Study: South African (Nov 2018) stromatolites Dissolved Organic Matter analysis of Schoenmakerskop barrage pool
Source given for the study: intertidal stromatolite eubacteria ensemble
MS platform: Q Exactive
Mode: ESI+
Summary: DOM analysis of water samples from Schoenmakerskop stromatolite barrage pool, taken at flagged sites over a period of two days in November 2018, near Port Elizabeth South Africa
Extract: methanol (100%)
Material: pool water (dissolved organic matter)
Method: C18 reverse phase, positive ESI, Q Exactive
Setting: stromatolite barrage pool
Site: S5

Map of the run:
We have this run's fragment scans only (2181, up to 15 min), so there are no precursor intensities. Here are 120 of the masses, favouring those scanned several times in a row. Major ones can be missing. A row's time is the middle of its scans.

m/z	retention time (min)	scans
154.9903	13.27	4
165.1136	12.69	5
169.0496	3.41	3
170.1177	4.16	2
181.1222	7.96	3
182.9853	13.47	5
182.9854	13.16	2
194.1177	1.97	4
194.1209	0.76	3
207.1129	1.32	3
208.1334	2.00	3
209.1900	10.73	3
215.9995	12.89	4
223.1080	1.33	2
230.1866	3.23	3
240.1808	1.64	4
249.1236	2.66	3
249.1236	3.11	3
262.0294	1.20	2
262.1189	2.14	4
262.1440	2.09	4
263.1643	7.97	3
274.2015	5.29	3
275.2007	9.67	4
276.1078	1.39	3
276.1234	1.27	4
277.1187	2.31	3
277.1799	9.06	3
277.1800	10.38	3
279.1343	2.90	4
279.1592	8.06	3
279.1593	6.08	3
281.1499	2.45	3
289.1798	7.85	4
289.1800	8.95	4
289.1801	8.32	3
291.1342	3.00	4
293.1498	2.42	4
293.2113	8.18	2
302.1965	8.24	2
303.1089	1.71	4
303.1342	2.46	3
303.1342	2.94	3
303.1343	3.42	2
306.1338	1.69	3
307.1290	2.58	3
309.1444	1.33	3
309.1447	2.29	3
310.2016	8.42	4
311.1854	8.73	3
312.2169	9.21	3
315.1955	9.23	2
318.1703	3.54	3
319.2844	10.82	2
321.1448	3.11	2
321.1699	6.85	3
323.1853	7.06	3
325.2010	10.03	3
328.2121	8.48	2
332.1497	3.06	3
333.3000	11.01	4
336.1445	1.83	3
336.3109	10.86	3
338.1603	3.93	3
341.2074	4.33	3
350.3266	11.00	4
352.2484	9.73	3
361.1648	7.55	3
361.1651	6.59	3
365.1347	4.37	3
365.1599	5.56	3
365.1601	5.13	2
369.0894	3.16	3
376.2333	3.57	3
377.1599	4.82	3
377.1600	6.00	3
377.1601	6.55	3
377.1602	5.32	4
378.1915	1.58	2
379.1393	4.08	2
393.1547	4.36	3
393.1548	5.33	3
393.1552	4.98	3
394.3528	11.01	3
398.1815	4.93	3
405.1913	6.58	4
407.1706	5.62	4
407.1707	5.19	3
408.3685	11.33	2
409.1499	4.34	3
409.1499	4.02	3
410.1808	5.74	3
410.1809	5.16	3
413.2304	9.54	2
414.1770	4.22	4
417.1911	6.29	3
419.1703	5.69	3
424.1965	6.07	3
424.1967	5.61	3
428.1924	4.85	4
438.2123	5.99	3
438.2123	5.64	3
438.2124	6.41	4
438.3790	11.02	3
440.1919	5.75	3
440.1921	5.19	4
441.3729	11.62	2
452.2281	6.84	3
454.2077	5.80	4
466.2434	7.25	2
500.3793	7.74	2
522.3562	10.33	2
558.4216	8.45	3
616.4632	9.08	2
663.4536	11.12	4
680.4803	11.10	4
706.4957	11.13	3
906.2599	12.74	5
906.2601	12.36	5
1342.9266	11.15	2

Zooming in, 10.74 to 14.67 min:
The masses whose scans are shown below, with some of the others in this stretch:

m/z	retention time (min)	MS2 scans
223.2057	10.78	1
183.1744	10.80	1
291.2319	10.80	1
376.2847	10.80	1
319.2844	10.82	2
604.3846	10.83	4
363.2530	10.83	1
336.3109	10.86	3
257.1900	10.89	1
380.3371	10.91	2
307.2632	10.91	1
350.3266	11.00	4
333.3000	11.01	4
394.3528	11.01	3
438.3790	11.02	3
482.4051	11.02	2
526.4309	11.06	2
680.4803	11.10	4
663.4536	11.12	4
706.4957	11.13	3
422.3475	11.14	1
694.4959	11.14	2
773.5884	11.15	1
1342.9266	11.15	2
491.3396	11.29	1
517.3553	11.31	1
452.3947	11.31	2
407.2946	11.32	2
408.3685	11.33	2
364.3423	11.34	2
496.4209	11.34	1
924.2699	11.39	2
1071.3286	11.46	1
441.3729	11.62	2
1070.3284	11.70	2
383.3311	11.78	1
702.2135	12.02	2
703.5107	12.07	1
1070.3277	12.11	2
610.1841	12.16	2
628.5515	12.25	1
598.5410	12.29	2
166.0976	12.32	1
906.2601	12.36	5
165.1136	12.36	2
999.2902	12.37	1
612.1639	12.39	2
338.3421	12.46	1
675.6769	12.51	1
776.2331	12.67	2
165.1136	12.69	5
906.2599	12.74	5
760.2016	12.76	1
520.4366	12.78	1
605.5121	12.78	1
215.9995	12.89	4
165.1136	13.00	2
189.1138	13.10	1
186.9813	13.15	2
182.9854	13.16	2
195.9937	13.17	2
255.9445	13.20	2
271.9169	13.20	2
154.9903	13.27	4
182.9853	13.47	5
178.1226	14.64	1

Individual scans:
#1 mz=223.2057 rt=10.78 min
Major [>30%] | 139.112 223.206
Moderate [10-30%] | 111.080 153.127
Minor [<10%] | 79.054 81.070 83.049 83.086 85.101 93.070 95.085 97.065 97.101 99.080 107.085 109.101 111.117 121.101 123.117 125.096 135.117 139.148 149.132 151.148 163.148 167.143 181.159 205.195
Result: Ion C15H27O+, likely [M+H]+ of C15H26O; structure open. (p = 0.99).
Annotated peaks: 223.206 = precursor; 205.195 = C15H25+; 181.159 = C12H21O+; 167.143 = C11H19O+; 163.148 = C12H19+; 153.127 = C10H17O+; 151.148 = C11H19+; 149.132 = C11H17+; 139.148 = C10H19+; 139.112 = C9H15O+; 135.117 = C10H15+; 125.096 = C8H13O+; 123.117 = C9H15+; 111.080 = C7H11O+; 109.101 = C8H13+; 107.085 = C8H11+; 97.101 = C7H13+; 97.065 = C6H9O+; 95.085 = C7H11+; 93.070 = C7H9+; 85.101 = C6H13+; 83.086 = C6H11+; 83.049 = C5H7O+; 81.070 = C6H9+; 79.054 = C6H7+

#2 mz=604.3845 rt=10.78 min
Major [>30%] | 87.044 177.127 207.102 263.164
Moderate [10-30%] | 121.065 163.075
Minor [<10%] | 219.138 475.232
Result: The ion is C34H54NO8+. (p = 0.98). Likely class: Benzene and substituted derivatives.
Annotated peaks: 263.164 = C16H23O3+; 219.138 = C14H19O2+; 207.102 = C12H15O3+; 177.127 = C12H17O+; 163.075 = C10H11O2+; 121.065 = C8H9O+; 87.044 = C4H7O2+

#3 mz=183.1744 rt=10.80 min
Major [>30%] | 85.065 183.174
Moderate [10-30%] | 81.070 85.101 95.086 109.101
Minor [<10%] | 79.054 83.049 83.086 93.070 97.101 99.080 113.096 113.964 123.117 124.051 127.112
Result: Ion C12H23O+, likely [M+H]+ of C12H22O; structure open. (p = 0.87).
Annotated peaks: 183.174 = precursor; 127.112 = C8H15O+; 123.117 = C9H15+; 113.096 = C7H13O+; 109.101 = C8H13+; 95.086 = C7H11+; 85.101 = C6H13+; 85.065 = C5H9O+; 83.086 = C6H11+; 83.049 = C5H7O+; 81.070 = C6H9+; 79.054 = C6H7+
Structure candidates for C12H22O [M+H]+, most likely first: 2-methylundec-2-en-4-one, CCCCCCCC(=O)C=C(C)C 18%; 3-methylundec-2-en-4-one, CC=C(C)C(=O)CCCCCCC 4%; something else 78%

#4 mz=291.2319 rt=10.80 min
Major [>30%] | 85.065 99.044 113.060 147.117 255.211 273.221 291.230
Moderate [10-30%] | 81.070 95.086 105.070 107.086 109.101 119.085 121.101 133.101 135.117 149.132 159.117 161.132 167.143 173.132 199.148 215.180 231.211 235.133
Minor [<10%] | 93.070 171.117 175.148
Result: The ion is C19H31O2+. (p = 1.00).
Annotated peaks: 291.230 = precursor; 273.221 = C19H29O+; 255.211 = C19H27+; 231.211 = C17H27+; 215.180 = C16H23+; 175.148 = C13H19+; 173.132 = C13H17+; 167.143 = C11H19O+; 161.132 = C12H17+; 159.117 = C12H15+; 149.132 = C11H17+; 147.117 = C11H15+; 135.117 = C10H15+; 119.085 = C9H11+; 113.060 = C6H9O2+; 109.101 = C8H13+; 107.086 = C8H11+; 105.070 = C8H9+; 99.044 = C5H7O2+; 95.086 = C7H11+; 93.070 = C7H9+; 85.065 = C5H9O+; 81.070 = C6H9+

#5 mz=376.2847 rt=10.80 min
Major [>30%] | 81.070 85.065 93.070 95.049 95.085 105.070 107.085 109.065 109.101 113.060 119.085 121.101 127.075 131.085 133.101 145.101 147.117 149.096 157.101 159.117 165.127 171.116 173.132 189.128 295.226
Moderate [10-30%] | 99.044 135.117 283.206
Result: The ion is C23H38NO3+. (p = 1.00).
Annotated peaks: 295.226 = C18H31O3+; 283.206 = C20H27O+; 189.128 = C13H17O+; 173.132 = C13H17+; 171.116 = C13H15+; 165.127 = C11H17O+; 159.117 = C12H15+; 157.101 = C12H13+; 149.096 = C10H13O+; 147.117 = C11H15+; 145.101 = C11H13+; 135.117 = C10H15+; 131.085 = C10H11+; 127.075 = C7H11O2+; 119.085 = C9H11+; 113.060 = C6H9O2+; 109.101 = C8H13+; 109.065 = C7H9O+; 107.085 = C8H11+; 105.070 = C8H9+; 99.044 = C5H7O2+; 95.085 = C7H11+; 95.049 = C6H7O+; 93.070 = C7H9+; 85.065 = C5H9O+; 81.070 = C6H9+

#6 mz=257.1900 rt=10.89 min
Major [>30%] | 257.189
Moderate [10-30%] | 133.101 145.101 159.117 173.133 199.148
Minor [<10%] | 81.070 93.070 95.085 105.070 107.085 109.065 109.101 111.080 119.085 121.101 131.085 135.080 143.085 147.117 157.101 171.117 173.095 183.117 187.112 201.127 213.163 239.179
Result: The ion is C18H25O+. (p = 1.00). Likely class: Prenol lipids.
Annotated peaks: 257.189 = precursor; 239.179 = C18H23+; 213.163 = C16H21+; 201.127 = C14H17O+; 199.148 = C15H19+; 187.112 = C13H15O+; 183.117 = C14H15+; 173.133 = C13H17+; 171.117 = C13H15+; 159.117 = C12H15+; 157.101 = C12H13+; 147.117 = C11H15+; 145.101 = C11H13+; 143.085 = C11H11+; 131.085 = C10H11+; 119.085 = C9H11+; 111.080 = C7H11O+; 109.101 = C8H13+; 109.065 = C7H9O+; 107.085 = C8H11+; 105.070 = C8H9+; 95.085 = C7H11+; 93.070 = C7H9+; 81.070 = C6H9+

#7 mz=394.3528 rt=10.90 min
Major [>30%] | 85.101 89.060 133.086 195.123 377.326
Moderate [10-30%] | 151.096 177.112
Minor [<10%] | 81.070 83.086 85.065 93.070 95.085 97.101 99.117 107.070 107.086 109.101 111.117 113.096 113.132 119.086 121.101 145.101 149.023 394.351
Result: Ion C21H48NO5+, likely [M+NH4]+ of C21H44O5; structure open. (p = 0.92).
Annotated peaks: 394.351 = precursor; 377.326 = C21H45O5+; 195.123 = C8H19O5+; 151.096 = C6H15O4+; 113.096 = C7H13O+; 107.070 = C4H11O3+; 85.101 = C6H13+; 85.065 = C5H9O+
Structure candidates for C21H44O5 [M+NH4]+, most likely first: 2-[2-[2-(2-tridecoxyethoxy)ethoxy]ethoxy]ethanol, CCCCCCCCCCCCCOCCOCCOCCOCCO 13%; 2-[2-[2-(2-tridecan-7-yloxyethoxy)ethoxy]ethoxy]ethanol, CCCCCCC(CCCCCC)OCCOCCOCCOCCO 6%; CCCCCCCCCCCC(C)OCCOCCOCCOCCO (in silico) 4%; something else 77%

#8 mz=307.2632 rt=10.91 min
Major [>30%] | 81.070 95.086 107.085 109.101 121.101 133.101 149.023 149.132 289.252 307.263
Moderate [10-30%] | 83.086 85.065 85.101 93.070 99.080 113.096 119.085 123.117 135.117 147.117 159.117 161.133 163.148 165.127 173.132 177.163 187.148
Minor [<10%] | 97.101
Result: The ion is C20H35O2+. (p = 1.00).
Annotated peaks: 307.263 = precursor; 289.252 = C20H33O+; 177.163 = C13H21+; 165.127 = C11H17O+; 163.148 = C12H19+; 161.133 = C12H17+; 159.117 = C12H15+; 149.132 = C11H17+; 147.117 = C11H15+; 135.117 = C10H15+; 123.117 = C9H15+; 119.085 = C9H11+; 113.096 = C7H13O+; 109.101 = C8H13+; 107.085 = C8H11+; 99.080 = C6H11O+; 97.101 = C7H13+; 95.086 = C7H11+; 93.070 = C7H9+; 85.101 = C6H13+; 85.065 = C5H9O+; 83.086 = C6H11+; 81.070 = C6H9+

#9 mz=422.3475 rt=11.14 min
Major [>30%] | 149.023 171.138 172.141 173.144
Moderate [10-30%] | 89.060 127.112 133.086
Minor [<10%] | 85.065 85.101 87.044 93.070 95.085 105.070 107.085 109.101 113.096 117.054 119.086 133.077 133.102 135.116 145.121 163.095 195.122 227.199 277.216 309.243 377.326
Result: Ion formula probably C22H48NO6+. This scan alone may not settle the call.

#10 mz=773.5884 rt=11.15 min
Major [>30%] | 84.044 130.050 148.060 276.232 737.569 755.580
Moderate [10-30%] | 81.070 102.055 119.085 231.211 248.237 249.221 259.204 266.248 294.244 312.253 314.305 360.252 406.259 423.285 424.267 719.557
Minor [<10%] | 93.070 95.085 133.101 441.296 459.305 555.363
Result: Precursor loses 3 H2O to 719.557. By mass alone: 148.060 C5H10NO4+, 130.050 C5H8NO3+, 119.085 C9H11+, 102.055 C4H8NO2+, 95.085 C7H11+, 93.070 C7H9+, 84.044 C4H6NO+, 81.070 C6H9+.

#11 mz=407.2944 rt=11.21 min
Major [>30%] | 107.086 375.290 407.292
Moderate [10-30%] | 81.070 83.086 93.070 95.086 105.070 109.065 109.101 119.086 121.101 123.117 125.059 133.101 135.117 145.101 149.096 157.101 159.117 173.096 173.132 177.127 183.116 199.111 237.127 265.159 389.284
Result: Ion formula probably C28H39O2+. (p = 0.77).
Annotated peaks: 407.292 = precursor; 389.284 = C28H37O+; 265.159 = C19H21O+; 237.127 = C17H17O+; 199.111 = C14H15O+; 183.116 = C14H15+; 177.127 = C12H17O+; 173.132 = C13H17+; 173.096 = C12H13O+; 159.117 = C12H15+; 157.101 = C12H13+; 149.096 = C10H13O+; 145.101 = C11H13+; 135.117 = C10H15+; 125.059 = C7H9O2+; 123.117 = C9H15+; 119.086 = C9H11+; 109.101 = C8H13+; 109.065 = C7H9O+; 107.086 = C8H11+; 105.070 = C8H9+; 95.086 = C7H11+; 93.070 = C7H9+; 83.086 = C6H11+; 81.070 = C6H9+

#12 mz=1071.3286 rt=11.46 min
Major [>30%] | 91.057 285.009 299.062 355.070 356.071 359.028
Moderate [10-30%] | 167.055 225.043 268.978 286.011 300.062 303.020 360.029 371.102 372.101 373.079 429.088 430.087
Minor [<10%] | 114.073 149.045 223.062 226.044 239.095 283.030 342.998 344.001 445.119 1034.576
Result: Likely siloxane background ion. (p = 0.95)

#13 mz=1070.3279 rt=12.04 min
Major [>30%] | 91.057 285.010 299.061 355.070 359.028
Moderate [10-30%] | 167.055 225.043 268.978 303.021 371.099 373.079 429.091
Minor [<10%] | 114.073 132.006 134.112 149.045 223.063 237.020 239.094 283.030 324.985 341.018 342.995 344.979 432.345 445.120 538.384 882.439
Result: Likely siloxane background ion. (p = 0.95)

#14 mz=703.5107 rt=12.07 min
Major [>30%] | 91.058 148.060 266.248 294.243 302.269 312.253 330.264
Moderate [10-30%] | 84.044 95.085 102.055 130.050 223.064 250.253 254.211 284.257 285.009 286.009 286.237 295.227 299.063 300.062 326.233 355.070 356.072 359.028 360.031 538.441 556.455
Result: By mass alone: 148.060 C5H10NO4+, 130.050 C5H8NO3+, 102.055 C4H8NO2+, 95.085 C7H11+, 84.044 C4H6NO+.

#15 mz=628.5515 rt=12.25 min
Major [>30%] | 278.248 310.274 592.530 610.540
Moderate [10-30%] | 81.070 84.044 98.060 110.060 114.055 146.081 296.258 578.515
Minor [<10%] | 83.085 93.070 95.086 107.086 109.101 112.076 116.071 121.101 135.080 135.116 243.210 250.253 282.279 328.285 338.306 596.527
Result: The ion is C37H74NO6+. (p = 0.99).
Annotated peaks: 610.540 = C37H72NO5+; 592.530 = C37H70NO4+; 578.515 = C36H68NO4+; 338.306 = C21H40NO2+; 328.285 = C19H38NO3+; 310.274 = C19H36NO2+; 296.258 = C18H34NO2+; 282.279 = C18H36NO+; 278.248 = C18H32NO+; 250.253 = C17H32N+; 243.210 = C18H27+; 146.081 = C6H12NO3+; 135.116 = C10H15+; 116.071 = C5H10NO2+; 114.055 = C5H8NO2+; 112.076 = C6H10NO+; 110.060 = C6H8NO+; 109.101 = C8H13+; 107.086 = C8H11+; 98.060 = C5H8NO+; 95.086 = C7H11+; 93.070 = C7H9+; 84.044 = C4H6NO+; 83.085 = C6H11+; 81.070 = C6H9+

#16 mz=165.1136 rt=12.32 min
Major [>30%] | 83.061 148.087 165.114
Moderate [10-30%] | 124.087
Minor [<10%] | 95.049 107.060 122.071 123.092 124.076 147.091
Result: The ion is C8H13N4+. (p = 1.00).
Annotated peaks: 165.114 = precursor; 148.087 = C8H10N3+; 124.087 = C6H10N3+; 122.071 = C6H8N3+; 107.060 = C6H7N2+; 83.061 = C4H7N2+

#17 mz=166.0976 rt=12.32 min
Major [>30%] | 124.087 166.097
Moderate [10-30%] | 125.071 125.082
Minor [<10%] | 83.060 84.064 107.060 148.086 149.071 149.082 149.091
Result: Ion C8H12N3O+, likely [M+H]+ of C8H11N3O; structure open. (p = 0.88).
Annotated peaks: 166.097 = precursor; 125.071 = C6H9N2O+; 124.087 = C6H10N3+
Structure candidates for C8H11N3O [M+H]+, most likely first: N-(2,5-dimethylpyrimidin-4-yl)acetamide, CC(=O)Nc1nc(C)ncc1C (in silico) 9%; CC(=O)Nc1cnc(C)nc1C (in silico) 4%; CC(=O)Nc1nc(C)cnc1C (in silico) 4%; something else 83%

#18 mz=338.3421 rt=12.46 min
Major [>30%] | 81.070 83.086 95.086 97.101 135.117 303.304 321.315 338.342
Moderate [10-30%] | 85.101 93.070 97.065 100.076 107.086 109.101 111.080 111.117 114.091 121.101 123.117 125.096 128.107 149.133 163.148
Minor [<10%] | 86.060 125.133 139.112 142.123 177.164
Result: The ion is C22H44NO+. (p = 1.00).
Annotated peaks: 338.342 = precursor; 321.315 = C22H41O+; 303.304 = C22H39+; 177.164 = C13H21+; 163.148 = C12H19+; 149.133 = C11H17+; 142.123 = C8H16NO+; 139.112 = C9H15O+; 135.117 = C10H15+; 128.107 = C7H14NO+; 125.133 = C9H17+; 125.096 = C8H13O+; 123.117 = C9H15+; 114.091 = C6H12NO+; 111.117 = C8H15+; 111.080 = C7H11O+; 109.101 = C8H13+; 107.086 = C8H11+; 100.076 = C5H10NO+; 97.101 = C7H13+; 97.065 = C6H9O+; 95.086 = C7H11+; 93.070 = C7H9+; 86.060 = C4H8NO+; 85.101 = C6H13+; 83.086 = C6H11+; 81.070 = C6H9+

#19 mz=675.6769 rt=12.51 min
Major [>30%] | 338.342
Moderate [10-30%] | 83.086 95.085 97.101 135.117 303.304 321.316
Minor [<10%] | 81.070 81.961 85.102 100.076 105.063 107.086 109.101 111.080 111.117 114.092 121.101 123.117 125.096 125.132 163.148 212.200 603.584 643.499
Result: Ion formula probably C44H87N2O2+. (p = 0.60).
Annotated peaks: 603.584 = C39H75N2O2+; 338.342 = C22H44NO+; 321.316 = C22H41O+; 303.304 = C22H39+; 212.200 = C13H26NO+; 163.148 = C12H19+; 135.117 = C10H15+; 125.132 = C9H17+; 125.096 = C8H13O+; 123.117 = C9H15+; 114.092 = C6H12NO+; 111.117 = C8H15+; 111.080 = C7H11O+; 109.101 = C8H13+; 107.086 = C8H11+; 100.076 = C5H10NO+; 97.101 = C7H13+; 95.085 = C7H11+; 85.102 = C6H13+; 83.086 = C6H11+; 81.070 = C6H9+

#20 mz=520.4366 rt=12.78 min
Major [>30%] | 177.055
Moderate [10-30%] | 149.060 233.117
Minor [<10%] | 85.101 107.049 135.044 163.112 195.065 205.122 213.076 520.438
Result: Ion C32H58NO4+, likely [M+NH4]+ of C32H54O4; structure open. (p = 0.93).
Annotated peaks: 520.438 = precursor; 233.117 = C14H17O3+; 195.065 = C10H11O4+; 177.055 = C10H9O3+; 149.060 = C9H9O2+; 107.049 = C7H7O+

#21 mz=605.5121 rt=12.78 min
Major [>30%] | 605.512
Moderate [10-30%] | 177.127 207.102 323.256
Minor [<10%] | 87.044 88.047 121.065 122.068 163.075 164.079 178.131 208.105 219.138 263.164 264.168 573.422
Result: Ion C36H70NaO5+, likely [M+Na]+ of C36H70O5; structure open. This ion alone may not settle the call. (p = 0.86).
Annotated peaks: 605.512 = precursor; 323.256 = C18H36NaO3+; 177.127 = C12H17O+; 163.075 = C10H11O2+; 121.065 = C8H9O+; 87.044 = C4H7O2+

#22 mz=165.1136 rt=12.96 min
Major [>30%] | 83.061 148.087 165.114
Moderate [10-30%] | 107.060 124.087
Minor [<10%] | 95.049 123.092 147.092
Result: The ion is C8H13N4+. (p = 1.00).
Annotated peaks: 165.114 = precursor; 148.087 = C8H10N3+; 124.087 = C6H10N3+; 107.060 = C6H7N2+; 83.061 = C4H7N2+

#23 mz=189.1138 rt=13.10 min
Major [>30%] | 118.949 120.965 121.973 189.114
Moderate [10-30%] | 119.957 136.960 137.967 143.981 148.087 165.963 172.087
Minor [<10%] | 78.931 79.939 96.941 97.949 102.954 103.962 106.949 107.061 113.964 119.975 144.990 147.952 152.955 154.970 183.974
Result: Likely inorganic or metal-containing ion. (p = 0.80)

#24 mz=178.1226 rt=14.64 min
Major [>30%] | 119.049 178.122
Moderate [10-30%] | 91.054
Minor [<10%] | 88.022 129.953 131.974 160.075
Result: The ion is C11H16NO+. (p = 1.00).
Annotated peaks: 178.122 = precursor; 119.049 = C8H7O+; 91.054 = C7H7+
Structure candidates for C11H16NO [M]+, most likely first: trimethyl(phenacyl)azanium, C[N+](C)(C)CC(=O)c1ccccc1 50%; something else 50%

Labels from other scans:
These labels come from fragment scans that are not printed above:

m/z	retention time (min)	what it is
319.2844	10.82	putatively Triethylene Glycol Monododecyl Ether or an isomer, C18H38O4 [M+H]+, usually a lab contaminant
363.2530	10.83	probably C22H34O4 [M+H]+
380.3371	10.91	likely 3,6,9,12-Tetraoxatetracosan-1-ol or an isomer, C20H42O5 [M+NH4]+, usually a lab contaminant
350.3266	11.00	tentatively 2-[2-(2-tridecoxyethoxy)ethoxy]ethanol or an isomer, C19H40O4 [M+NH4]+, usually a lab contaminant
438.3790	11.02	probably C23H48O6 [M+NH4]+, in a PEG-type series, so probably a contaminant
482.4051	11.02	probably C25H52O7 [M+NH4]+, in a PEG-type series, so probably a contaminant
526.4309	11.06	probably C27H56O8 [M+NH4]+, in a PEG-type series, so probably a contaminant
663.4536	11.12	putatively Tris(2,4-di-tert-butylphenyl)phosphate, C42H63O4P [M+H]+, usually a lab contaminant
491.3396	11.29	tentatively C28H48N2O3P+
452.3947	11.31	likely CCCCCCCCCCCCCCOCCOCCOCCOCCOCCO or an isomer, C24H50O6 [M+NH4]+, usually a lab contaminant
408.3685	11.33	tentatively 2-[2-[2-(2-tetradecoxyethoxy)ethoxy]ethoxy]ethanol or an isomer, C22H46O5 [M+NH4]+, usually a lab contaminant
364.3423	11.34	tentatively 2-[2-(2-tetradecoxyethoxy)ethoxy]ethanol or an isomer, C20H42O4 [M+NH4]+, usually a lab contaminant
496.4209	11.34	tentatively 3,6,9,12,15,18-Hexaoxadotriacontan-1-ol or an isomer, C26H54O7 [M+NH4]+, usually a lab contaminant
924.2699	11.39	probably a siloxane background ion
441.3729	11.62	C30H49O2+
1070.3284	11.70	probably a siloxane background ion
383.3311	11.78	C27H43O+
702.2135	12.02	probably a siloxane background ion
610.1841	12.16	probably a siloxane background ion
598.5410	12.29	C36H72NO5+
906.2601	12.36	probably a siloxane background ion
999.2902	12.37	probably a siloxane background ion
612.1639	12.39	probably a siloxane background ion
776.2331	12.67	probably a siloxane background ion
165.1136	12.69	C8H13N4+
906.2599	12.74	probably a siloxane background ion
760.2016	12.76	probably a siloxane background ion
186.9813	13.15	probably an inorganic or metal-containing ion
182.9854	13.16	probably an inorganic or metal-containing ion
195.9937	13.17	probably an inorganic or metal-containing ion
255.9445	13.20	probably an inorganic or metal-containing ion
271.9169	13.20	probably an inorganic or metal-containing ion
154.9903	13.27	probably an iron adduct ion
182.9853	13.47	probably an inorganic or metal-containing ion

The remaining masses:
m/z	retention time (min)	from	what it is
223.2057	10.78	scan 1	probably C15H26O [M+H]+
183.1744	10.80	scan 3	probably C12H22O [M+H]+
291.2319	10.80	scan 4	C19H31O2+
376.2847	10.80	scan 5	C23H38NO3+
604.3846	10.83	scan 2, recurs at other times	C34H54NO8+ (perhaps background, or a peak's tail)
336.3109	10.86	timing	probably [M+NH4]+ of the molecule that gives 319.2844 (putatively Triethylene Glycol Monododecyl Ether or an isomer), usually a lab contaminant
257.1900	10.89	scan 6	C18H25O+
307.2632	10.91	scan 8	C20H35O2+
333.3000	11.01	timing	probably [M+H]+ of the molecule that gives 350.3266 (tentatively 2-[2-(2-tridecoxyethoxy)ethoxy]ethanol or an isomer), usually a lab contaminant
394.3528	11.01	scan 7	probably C21H44O5 [M+NH4]+, in a PEG-type series, so probably a contaminant
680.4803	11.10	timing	probably [M+NH4]+ of the molecule that gives 663.4536 (putatively Tris(2,4-di-tert-butylphenyl)phosphate), usually a lab contaminant
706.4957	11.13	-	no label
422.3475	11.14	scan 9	tentatively C22H48NO6+
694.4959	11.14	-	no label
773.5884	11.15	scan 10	no label
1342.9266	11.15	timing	probably [2M+NH4]+ of the molecule that gives 663.4536 (putatively Tris(2,4-di-tert-butylphenyl)phosphate), usually a lab contaminant
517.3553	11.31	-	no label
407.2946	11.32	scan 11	tentatively C28H39O2+
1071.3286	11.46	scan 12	probably a siloxane background ion
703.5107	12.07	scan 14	no label
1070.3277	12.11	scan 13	probably a siloxane background ion
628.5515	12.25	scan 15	C37H74NO6+
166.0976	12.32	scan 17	probably C8H11N3O [M+H]+
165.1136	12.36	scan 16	C8H13N4+
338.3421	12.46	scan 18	C22H44NO+
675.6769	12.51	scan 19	tentatively C44H87N2O2+
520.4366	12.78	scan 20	probably C32H54O4 [M+NH4]+
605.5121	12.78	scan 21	probably C36H70O5 [M+Na]+
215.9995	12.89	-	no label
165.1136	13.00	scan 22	C8H13N4+
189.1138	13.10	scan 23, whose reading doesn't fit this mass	no label
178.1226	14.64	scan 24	C11H16NO+

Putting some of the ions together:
- At 10.82 min, 2 masses probably come from one molecule, putatively Triethylene Glycol Monododecyl Ether or an isomer (C18H38O4), usually a lab contaminant: 319.2844 [M+H]+ and 336.3109 [M+NH4]+.
- At 11.00 min, 2 masses probably come from one molecule, tentatively 2-[2-(2-tridecoxyethoxy)ethoxy]ethanol or an isomer (C19H40O4), usually a lab contaminant: 350.3266 [M+NH4]+ and 333.3000 [M+H]+.
- At 11.12 min, 3 masses probably come from one molecule, putatively Tris(2,4-di-tert-butylphenyl)phosphate (C42H63O4P), usually a lab contaminant: 663.4536 [M+H]+, 680.4803 [M+NH4]+ and 1342.9266 [2M+NH4]+.